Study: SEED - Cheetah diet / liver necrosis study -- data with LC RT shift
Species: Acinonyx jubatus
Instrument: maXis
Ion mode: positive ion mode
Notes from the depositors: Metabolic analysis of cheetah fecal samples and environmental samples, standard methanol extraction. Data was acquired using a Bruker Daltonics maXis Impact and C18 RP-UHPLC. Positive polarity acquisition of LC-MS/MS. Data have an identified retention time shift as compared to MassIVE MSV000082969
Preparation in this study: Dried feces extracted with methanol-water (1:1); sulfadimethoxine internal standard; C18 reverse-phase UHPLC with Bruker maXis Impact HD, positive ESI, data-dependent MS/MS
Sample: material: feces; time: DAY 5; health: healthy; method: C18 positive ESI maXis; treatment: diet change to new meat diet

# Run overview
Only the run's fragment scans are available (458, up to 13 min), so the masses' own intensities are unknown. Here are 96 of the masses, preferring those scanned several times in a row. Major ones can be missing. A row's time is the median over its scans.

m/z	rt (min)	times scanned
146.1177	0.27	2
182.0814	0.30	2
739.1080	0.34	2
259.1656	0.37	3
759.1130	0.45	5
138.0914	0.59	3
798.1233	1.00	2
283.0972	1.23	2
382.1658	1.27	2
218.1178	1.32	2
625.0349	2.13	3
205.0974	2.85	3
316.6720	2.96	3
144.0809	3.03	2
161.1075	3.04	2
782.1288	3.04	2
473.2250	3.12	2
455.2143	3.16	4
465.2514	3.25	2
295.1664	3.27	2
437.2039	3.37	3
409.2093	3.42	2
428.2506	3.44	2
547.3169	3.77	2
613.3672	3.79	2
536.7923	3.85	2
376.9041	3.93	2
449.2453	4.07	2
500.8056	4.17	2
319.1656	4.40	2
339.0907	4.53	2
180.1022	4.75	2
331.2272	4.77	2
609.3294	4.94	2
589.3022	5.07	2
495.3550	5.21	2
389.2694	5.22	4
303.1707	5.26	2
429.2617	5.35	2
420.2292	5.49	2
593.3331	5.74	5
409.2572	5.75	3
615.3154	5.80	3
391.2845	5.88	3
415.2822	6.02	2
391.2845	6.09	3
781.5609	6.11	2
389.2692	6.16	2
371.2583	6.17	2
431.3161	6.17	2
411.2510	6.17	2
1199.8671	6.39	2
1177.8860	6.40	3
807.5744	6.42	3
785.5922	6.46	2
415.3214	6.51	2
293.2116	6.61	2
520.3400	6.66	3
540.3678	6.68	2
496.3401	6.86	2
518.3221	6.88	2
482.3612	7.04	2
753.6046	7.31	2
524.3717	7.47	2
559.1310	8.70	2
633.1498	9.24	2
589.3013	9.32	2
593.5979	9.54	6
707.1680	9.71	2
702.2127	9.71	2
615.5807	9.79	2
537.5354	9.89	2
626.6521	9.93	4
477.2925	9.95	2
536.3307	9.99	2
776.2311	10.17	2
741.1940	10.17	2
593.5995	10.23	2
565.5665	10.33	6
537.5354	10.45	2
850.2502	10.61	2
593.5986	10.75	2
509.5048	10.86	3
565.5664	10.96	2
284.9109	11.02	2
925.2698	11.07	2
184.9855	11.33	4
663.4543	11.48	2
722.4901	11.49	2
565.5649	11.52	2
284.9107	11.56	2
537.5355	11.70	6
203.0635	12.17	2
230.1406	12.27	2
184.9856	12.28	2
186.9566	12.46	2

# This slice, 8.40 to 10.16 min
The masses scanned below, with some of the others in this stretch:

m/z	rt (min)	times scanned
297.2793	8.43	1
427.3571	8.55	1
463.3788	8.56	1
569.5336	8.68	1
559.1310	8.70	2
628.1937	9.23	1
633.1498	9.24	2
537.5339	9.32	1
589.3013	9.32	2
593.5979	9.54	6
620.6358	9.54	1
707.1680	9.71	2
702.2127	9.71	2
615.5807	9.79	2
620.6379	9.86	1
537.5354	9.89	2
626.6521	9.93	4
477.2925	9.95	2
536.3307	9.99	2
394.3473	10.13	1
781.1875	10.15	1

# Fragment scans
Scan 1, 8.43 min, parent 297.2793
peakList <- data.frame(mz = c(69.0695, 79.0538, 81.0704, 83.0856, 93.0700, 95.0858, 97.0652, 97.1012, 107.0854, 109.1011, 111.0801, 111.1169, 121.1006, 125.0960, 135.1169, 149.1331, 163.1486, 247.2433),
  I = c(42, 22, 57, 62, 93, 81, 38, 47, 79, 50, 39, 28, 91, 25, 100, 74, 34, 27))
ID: Likely formula C19H36O2 ([M+H]+, ion C19H37O2+). Likely class: Fatty Acyls.
Peak formulas, by exact mass: 69.0695 = C5H9+; 79.0538 = C6H7+; 81.0704 = C6H9+; 83.0856 = C6H11+; 93.0700 = C7H9+; 95.0858 = C7H11+; 97.0652 = C6H9O+; 97.1012 = C7H13+; 107.0854 = C8H11+; 109.1011 = C8H13+; 111.0801 = C7H11O+; 111.1169 = C8H15+; 121.1006 = C9H13+; 125.0960 = C8H13O+; 135.1169 = C10H15+; 149.1331 = C11H17+; 163.1486 = C12H19+

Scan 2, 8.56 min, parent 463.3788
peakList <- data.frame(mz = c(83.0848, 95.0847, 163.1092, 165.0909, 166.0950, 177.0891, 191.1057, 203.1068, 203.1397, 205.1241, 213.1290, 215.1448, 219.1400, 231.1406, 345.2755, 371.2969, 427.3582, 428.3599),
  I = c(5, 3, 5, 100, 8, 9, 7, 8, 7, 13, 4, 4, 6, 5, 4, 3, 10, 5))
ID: Best ion formula, uncertain: C29H51O4+. This ion alone may not settle the call.
Peak formulas, by exact mass: 83.0848 = C6H11+; 165.0909 = C10H13O2+; 191.1057 = C12H15O2+; 203.1068 = C13H15O2+; 427.3582 = C29H47O2+

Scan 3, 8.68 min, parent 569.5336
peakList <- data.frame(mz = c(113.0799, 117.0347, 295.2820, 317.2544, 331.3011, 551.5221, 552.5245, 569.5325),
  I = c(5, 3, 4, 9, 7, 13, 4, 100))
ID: Reads as inorganic or metal-containing ion. A better scan would help confirm this.

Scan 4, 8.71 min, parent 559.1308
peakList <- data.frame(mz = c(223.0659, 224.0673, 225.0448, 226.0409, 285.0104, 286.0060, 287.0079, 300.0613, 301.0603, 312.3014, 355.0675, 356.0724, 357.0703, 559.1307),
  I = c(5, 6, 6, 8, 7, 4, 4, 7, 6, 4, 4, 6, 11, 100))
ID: Reads as siloxane background ion. A better scan would help confirm this.

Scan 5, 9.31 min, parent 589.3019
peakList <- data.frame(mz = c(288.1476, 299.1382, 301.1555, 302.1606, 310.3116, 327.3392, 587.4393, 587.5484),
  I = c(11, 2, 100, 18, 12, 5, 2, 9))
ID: Likely formula C33H40N4O6 ([M+H]+, ion C33H41N4O6+). Likely class: Tetrapyrroles and derivatives.
Candidates for C33H40N4O6 [M+H]+, with the chance of each: CCC1=C(C)C(=Cc2[nH]c(Cc3[nH]c(C=C4NC(=O)C(CC)=C4C)c(C)c3CCC(=O)O)c(CCC(=O)O)c2C)NC1=O, p=25%; CCC1=C(C)C(=Cc2[nH]c(Cc3[nH]c(C=C4NC(=O)C(C)=C4CC)c(C)c3CCC(=O)O)c(CCC(=O)O)c2C)NC1=O, p=20%; CCC1=C(C)C(=O)N=C1Cc1[nH]c(Cc2[nH]c(CC3=NC(=O)C(C)=C3CC)c(C)c2CCC(=O)O)c(CCC(=O)O)c1C, p=6%; CCC1=C(C)C(=O)NC1=Cc1[nH]c(Cc2[nH]c(CC3=NC(=O)C(C)=C3CC)c(CCC(=O)O)c2C)c(C)c1CCC(=O)O, p=4%; not listed, p=45%
Peak formulas, by exact mass: 288.1476 = C16H20N2O3+•; 301.1555 = C17H21N2O3+

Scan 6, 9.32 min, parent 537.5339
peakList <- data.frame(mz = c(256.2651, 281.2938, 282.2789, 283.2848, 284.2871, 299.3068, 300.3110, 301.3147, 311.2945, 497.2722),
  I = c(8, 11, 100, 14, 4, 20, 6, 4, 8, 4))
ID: [M+H]+ of C34H68N2O2; a weak lead is N-[2-(hexadecanoylamino)ethyl]hexadecanamide, CCCCCCCCCCCCCCCC(=O)NCCNC(=O)CCCCCCCCCCCCCCC or something close to it. Likely class: Fatty Acyls.
Peak formulas, by exact mass: 282.2789 = C18H36NO+; 299.3068 = C18H39N2O+; 311.2945 = C20H39O2+

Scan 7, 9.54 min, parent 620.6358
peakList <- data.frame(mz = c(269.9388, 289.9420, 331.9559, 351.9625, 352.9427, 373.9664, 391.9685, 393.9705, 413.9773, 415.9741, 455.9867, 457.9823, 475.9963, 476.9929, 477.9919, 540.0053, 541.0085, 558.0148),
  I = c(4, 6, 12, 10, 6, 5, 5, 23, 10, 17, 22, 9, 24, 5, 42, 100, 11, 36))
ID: Reads as inorganic or metal-containing ion.

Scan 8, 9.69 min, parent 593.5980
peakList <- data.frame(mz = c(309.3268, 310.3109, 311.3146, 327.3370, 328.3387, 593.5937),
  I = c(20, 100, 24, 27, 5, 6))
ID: Likely CCCCCCCCCCCCCCCCCC(=O)NCCNC(=O)CCCCCCCCCCCCCCCCC or a close isomer (C38H76N2O2, [M+H]+). Likely class: Fatty Acyls.
Peak formulas, by exact mass: 309.3268 = C20H41N2+; 310.3109 = C20H40NO+; 327.3370 = C20H43N2O+; 593.5937 = precursor

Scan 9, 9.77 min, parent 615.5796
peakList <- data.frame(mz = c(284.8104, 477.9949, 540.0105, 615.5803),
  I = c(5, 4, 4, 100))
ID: Composition C38H76N2NaO2+; not identified further. This ion alone may not settle the call.

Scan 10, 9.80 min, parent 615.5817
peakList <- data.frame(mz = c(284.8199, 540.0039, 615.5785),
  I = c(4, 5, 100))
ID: Composition C38H76N2NaO2+; not identified further. This ion alone may not settle the call.

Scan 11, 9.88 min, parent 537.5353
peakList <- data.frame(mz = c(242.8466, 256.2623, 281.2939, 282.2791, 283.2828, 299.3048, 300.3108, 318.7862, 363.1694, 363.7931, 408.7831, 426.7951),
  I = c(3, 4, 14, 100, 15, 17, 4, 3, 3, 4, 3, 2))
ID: [M+H]+ of C34H68N2O2; a weak lead is N-[2-(hexadecanoylamino)ethyl]hexadecanamide, CCCCCCCCCCCCCCCC(=O)NCCNC(=O)CCCCCCCCCCCCCCC or something close to it. Likely class: Fatty Acyls.
Peak formulas, by exact mass: 282.2791 = C18H36NO+; 299.3048 = C18H39N2O+

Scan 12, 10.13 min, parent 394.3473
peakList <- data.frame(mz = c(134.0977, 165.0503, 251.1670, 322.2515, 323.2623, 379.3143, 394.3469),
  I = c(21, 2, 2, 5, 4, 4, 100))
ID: Composition C28H44N+; not identified further. A better scan would help confirm this.

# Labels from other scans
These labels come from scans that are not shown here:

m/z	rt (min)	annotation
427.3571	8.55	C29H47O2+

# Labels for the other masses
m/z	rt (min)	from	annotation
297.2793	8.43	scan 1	probably C19H36O2 [M+H]+
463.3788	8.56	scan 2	tentatively C29H51O4+
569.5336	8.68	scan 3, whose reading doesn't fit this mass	unassigned
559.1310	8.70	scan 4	probably a siloxane background ion
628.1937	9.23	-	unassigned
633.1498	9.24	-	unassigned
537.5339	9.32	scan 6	tentatively N-[2-(hexadecanoylamino)ethyl]hexadecanamide or an isomer, C34H68N2O2 [M+H]+, usually a lab contaminant
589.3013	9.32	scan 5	probably C33H40N4O6 [M+H]+
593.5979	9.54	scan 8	likely CCCCCCCCCCCCCCCCCC(=O)NCCNC(=O)CCCCCCCCCCCCCCCCC or an isomer, C38H76N2O2 [M+H]+, usually a lab contaminant
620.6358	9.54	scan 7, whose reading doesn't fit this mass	unassigned
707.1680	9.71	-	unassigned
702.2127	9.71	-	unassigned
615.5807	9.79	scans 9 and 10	probably C38H76N2NaO2+
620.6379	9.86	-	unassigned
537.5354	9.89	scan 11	tentatively N-[2-(hexadecanoylamino)ethyl]hexadecanamide or an isomer, C34H68N2O2 [M+H]+, usually a lab contaminant
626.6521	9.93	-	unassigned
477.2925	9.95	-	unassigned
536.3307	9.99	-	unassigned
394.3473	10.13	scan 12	probably C28H44N+
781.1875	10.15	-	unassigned